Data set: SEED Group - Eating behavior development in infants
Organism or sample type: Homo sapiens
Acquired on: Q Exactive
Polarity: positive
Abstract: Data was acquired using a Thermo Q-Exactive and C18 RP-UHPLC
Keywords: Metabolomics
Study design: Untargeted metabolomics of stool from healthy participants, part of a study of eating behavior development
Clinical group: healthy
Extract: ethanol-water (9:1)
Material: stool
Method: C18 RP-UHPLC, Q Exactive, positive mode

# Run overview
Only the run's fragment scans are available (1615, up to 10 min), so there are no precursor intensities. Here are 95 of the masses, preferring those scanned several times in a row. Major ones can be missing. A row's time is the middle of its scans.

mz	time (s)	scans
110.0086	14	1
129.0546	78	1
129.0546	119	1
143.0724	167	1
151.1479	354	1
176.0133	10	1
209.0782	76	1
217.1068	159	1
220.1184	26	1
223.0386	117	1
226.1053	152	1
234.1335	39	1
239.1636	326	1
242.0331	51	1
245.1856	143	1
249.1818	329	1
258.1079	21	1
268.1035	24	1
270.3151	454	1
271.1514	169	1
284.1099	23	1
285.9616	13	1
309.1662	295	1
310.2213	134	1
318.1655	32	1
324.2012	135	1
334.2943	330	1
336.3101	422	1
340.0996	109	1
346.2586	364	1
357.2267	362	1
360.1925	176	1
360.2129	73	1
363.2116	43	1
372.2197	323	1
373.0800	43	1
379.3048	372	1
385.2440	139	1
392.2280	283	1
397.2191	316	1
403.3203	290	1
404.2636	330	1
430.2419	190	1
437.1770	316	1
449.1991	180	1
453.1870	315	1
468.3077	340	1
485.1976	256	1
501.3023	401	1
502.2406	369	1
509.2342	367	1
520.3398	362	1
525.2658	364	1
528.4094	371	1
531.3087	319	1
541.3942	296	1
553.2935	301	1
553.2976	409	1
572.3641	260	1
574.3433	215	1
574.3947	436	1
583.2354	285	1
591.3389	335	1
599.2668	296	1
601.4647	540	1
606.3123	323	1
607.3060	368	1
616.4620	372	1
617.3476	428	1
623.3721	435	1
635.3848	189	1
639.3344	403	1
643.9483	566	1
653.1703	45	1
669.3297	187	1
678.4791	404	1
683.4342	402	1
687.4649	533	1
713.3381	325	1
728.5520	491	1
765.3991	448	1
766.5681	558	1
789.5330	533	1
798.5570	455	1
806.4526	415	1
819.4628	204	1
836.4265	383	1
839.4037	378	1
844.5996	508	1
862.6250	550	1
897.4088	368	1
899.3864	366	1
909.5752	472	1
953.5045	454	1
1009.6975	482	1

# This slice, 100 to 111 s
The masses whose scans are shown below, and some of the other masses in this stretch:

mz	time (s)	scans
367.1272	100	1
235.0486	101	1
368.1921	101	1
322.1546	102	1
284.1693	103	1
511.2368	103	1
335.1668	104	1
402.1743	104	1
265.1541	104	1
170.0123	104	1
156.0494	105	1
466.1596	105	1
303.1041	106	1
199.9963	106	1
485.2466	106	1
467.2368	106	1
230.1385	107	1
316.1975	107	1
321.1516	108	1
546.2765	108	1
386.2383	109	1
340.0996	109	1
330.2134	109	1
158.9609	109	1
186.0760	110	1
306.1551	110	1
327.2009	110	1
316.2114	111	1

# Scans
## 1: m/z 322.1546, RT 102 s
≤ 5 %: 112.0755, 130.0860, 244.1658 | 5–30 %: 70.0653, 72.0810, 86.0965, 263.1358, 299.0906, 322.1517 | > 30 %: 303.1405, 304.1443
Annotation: By mass alone: 86.0965 C5H12N+, 72.0810 C4H10N+, 70.0653 C4H8N+. Formula: undetermined. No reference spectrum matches.

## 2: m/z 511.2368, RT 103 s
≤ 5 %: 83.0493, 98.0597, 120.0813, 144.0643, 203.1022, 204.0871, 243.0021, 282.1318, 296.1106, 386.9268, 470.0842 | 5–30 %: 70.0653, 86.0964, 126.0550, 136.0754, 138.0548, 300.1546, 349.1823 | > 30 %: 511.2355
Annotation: By mass alone: 138.0548 C7H8NO2+, 136.0754 C8H10NO+, 126.0550 C6H8NO2+, 120.0813 C8H10N+, 98.0597 C5H8NO+, 86.0964 C5H12N+, 83.0493 C5H7O+, 70.0653 C4H8N+. Possible markers: 136.0754 (tyrosine immonium), 86.0964 (leucine or isoleucine immonium), 70.0653 (proline immonium). Formula: undetermined. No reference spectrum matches.

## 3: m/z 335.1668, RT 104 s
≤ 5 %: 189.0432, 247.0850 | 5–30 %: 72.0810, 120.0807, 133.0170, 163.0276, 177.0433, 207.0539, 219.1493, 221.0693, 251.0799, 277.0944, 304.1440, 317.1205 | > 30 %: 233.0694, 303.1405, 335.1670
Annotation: Precursor loses CH4O to 303.1405. By mass alone: 120.0807 C8H10N+, 72.0810 C4H10N+. Formula: undetermined. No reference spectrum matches.

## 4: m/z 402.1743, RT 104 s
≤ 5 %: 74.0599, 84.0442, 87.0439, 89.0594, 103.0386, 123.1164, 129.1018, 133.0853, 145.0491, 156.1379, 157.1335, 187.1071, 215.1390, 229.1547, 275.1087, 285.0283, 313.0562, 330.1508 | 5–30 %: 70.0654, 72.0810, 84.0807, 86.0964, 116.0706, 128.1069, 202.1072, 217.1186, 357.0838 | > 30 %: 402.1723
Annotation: By mass alone: 157.1335 C8H17N2O+, 128.1069 C7H14NO+, 123.1164 C9H15+, 116.0706 C5H10NO2+, 103.0386 C4H7O3+, 89.0594 C4H9O2+, 87.0439 C4H7O2+, 86.0964 C5H12N+, 84.0807 C5H10N+, 84.0442 C4H6NO+, 74.0599 C3H8NO+, 72.0810 C4H10N+, 70.0654 C4H8N+. Possible markers: 86.0964 (leucine or isoleucine immonium), 84.0807 (lysine or pipecolate immonium), 84.0442 (glutamate or glutamine fragment). Formula: undetermined. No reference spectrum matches.

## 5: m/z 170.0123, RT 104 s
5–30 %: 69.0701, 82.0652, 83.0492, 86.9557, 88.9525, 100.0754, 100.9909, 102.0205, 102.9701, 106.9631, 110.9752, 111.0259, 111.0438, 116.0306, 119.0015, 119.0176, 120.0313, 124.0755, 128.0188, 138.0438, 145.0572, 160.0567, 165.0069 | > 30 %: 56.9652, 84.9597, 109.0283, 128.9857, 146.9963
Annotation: Likely calcium adduct ion: CaC5H8NO3+.

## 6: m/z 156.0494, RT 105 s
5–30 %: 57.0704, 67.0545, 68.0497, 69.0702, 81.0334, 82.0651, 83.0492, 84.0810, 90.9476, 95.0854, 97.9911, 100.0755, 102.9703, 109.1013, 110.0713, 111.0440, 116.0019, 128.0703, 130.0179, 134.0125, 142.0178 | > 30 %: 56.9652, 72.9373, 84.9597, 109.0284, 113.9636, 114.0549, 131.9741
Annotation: By mass alone: 84.0810 C5H10N+, 83.0492 C5H7O+, 82.0651 C5H8N+, 81.0334 C5H5O+, 69.0702 C5H9+, 68.0497 C4H6N+, 67.0545 C5H7+, 57.0704 C4H9+. Formula: undetermined. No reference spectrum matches.

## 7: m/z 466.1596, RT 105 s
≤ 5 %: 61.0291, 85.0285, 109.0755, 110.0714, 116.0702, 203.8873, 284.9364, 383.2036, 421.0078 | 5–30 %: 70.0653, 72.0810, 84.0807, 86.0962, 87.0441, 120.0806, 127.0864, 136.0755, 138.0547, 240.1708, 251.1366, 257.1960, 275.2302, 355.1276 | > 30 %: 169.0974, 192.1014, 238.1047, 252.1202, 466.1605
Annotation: Candidate ion formulas, none certain: C24H24N3O7+, score 0.56. The first would be C24H23N3O7 as [M+H]+. If C24H24N3O7+: peaks explained: 355.1276 C19H19N2O5+, 192.1014 C11H14NO2+, 169.0974 C8H13N2O2+, 138.0547 C7H8NO2+, 136.0755 C8H10NO+, 127.0864 C6H11N2O+, 120.0806 C8H10N+, 116.0702 C5H10NO2+, 110.0714 C5H8N3+, 109.0755 C6H9N2+, 87.0441 C4H7O2+, 86.0962 C5H12N+, 85.0285 C4H5O2+, 84.0807 C5H10N+, 72.0810 C4H10N+, 70.0653 C4H8N+, 61.0291 C2H5O2+. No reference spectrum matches.

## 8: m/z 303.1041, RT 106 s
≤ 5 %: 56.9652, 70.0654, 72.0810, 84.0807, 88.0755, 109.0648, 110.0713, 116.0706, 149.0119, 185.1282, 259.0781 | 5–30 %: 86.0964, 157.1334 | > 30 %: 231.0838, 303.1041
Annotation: By mass alone: 110.0713 C5H8N3+, 109.0648 C7H9O+, 86.0964 C5H12N+, 84.0807 C5H10N+, 72.0810 C4H10N+, 70.0654 C4H8N+. Possible markers: 86.0964 (leucine or isoleucine immonium). Candidate ion formulas, none certain: C9H15N6O6+, score 0.16. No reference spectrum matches.

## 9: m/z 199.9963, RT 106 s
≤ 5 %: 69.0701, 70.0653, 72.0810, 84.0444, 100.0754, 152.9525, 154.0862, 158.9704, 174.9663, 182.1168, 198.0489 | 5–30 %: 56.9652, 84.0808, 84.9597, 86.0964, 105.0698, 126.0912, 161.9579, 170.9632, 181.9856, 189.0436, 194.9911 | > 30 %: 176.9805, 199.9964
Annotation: Likely inorganic or metal-containing ion.

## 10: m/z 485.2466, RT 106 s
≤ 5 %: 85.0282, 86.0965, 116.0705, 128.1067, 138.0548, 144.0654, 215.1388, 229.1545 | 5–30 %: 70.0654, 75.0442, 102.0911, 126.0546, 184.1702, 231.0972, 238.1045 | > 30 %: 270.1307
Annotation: By mass alone: 126.0546 C6H8NO2+, 102.0911 C5H12NO+, 75.0442 C3H7O2+, 70.0654 C4H8N+. Formula: undetermined. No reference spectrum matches.

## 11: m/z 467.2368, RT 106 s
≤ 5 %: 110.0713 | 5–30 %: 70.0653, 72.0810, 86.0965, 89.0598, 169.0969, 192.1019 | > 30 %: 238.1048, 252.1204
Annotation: By mass alone: 169.0969 C8H13N2O2+, 89.0598 C4H9O2+, 86.0965 C5H12N+, 72.0810 C4H10N+, 70.0653 C4H8N+. Candidate ion formulas, none certain: C23H35N2O8+, score 0.09. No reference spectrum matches.

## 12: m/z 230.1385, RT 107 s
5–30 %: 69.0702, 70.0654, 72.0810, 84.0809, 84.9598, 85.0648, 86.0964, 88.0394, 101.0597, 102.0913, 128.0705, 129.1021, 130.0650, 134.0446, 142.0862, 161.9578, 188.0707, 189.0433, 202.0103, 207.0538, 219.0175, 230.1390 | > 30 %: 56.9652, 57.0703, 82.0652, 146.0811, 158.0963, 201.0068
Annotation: Likely formula C11H19NO4 ([M+H]+, ion C11H20NO4+).
Fragment ions:
230.1390 = C11H20NO4+ (precursor)
158.0963 = C11H12N+
146.0811 = C6H12NO3+ (C5H8O lost)
142.0862 = C7H12NO2+ (C4H8O2 lost)
134.0446 = C4H8NO4+ (C7H12 lost)
130.0650 = C9H8N+
128.0705 = C6H10NO2+
102.0913 = C5H12NO+
101.0597 = C5H9O2+
88.0394 = C3H6NO2+
86.0964 = C5H12N+
85.0648 = C5H9O+
84.0809 = C5H10N+
82.0652 = C5H8N+
72.0810 = C4H10N+
70.0654 = C4H8N+
69.0702 = C5H9+
57.0703 = C4H9+

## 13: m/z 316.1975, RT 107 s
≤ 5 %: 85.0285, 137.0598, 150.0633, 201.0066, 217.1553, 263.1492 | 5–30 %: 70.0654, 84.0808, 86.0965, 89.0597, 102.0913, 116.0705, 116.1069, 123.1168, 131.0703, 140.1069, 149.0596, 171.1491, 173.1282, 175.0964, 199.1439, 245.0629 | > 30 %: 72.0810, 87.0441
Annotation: By mass alone: 173.1282 C8H17N2O2+, 171.1491 C9H19N2O+, 140.1069 C8H14NO+, 123.1168 C9H15+, 116.1069 C6H14NO+, 116.0705 C5H10NO2+, 102.0913 C5H12NO+, 89.0597 C4H9O2+, 87.0441 C4H7O2+, 86.0965 C5H12N+, 84.0808 C5H10N+, 72.0810 C4H10N+, 70.0654 C4H8N+. Candidate ion formulas, none certain: C13H26N5O4+, score 0.37. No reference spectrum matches.

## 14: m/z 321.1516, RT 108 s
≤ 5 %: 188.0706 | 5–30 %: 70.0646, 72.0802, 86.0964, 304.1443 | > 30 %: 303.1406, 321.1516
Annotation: Tentative composition C12H26NaO8+. Another ion of the same compound would help confirm this.
Fragment ions:
321.1516 = C12H26NaO8+ (precursor)
303.1406 = C12H24NaO7+ (H2O lost)

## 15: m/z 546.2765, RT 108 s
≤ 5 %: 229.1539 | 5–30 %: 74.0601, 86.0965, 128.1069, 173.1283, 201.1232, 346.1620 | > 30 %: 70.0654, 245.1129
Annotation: Tentative composition C23H40N5O10+. This spectrum alone may not be enough to confirm it.
Fragment ions:
245.1129 = C10H17N2O5+
201.1232 = C9H17N2O3+
173.1283 = C8H17N2O2+
128.1069 = C7H14NO+
86.0965 = C5H12N+
74.0601 = C3H8NO+
70.0654 = C4H8N+

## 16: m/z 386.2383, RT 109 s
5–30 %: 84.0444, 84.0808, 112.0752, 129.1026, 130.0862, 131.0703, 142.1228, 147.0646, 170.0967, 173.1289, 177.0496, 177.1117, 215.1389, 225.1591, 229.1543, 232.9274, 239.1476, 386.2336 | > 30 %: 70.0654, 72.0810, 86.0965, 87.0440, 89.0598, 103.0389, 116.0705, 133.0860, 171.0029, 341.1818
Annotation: Ion formula C16H36NO9+; adduct and structure open. A better scan would help confirm this.
Fragment ions:
386.2336 = C16H36NO9+ (precursor)
341.1818 = C14H29O9+ (C2H7N lost)
177.1117 = C8H17O4+
170.0967 = C12H12N+
147.0646 = C6H11O4+
131.0703 = C6H11O3+
103.0389 = C4H7O3+
89.0598 = C4H9O2+
87.0440 = C4H7O2+

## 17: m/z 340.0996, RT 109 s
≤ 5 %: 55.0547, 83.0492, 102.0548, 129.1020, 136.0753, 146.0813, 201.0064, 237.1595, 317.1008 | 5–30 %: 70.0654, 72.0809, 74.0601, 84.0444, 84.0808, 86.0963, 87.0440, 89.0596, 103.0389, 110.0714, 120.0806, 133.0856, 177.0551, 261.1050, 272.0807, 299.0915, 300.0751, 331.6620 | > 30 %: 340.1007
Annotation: Tentative composition C13H19NNaO8+. Another ion of the same compound would help confirm this.
Fragment ions:
340.1007 = C13H19NNaO8+ (precursor)
177.0551 = C10H9O3+
146.0813 = C6H12NO3+
136.0753 = C8H10NO+
120.0806 = C8H10N+
103.0389 = C4H7O3+
102.0548 = C4H8NO2+
89.0596 = C4H9O2+
87.0440 = C4H7O2+
86.0963 = C5H12N+
84.0808 = C5H10N+
84.0444 = C4H6NO+
83.0492 = C5H7O+
74.0601 = C3H8NO+
72.0809 = C4H10N+
70.0654 = C4H8N+
55.0547 = C4H7+

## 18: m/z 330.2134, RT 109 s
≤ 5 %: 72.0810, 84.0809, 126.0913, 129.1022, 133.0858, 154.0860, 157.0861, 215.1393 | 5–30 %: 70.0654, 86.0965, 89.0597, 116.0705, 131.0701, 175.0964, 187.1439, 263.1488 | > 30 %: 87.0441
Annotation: Tentative composition C13H32NO8+. Another ion of the same compound would help confirm this.
Fragment ions:
263.1488 = C12H23O6+
175.0964 = C8H15O4+
131.0701 = C6H11O3+
116.0705 = C5H10NO2+
89.0597 = C4H9O2+
87.0441 = C4H7O2+
86.0965 = C5H12N+
70.0654 = C4H8N+

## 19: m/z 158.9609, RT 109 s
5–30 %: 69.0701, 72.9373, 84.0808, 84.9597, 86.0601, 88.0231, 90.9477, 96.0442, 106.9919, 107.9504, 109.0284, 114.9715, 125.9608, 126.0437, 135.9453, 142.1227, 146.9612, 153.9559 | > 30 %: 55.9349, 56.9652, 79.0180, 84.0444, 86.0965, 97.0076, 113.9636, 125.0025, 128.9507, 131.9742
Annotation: Likely inorganic or metal-containing ion.

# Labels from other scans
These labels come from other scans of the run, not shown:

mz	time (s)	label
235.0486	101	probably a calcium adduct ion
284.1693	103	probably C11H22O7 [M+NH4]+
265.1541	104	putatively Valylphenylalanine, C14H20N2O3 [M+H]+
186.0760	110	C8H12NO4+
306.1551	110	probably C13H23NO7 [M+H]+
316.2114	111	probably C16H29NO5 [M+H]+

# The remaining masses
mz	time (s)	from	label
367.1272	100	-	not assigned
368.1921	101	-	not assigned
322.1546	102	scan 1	not assigned
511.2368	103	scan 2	not assigned
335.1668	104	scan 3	not assigned
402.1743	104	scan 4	not assigned
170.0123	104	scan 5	probably a calcium adduct ion
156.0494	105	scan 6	not assigned
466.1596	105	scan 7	not assigned
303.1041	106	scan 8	not assigned
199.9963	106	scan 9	probably an inorganic or metal-containing ion
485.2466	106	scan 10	not assigned
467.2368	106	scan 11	not assigned
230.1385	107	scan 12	probably C11H19NO4 [M+H]+
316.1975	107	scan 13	not assigned
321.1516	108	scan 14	tentatively C12H26NaO8+
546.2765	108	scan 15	tentatively C23H40N5O10+
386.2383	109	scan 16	probably C16H36NO9+
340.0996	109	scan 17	tentatively C13H19NNaO8+
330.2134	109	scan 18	tentatively C13H32NO8+
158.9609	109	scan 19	probably an inorganic or metal-containing ion
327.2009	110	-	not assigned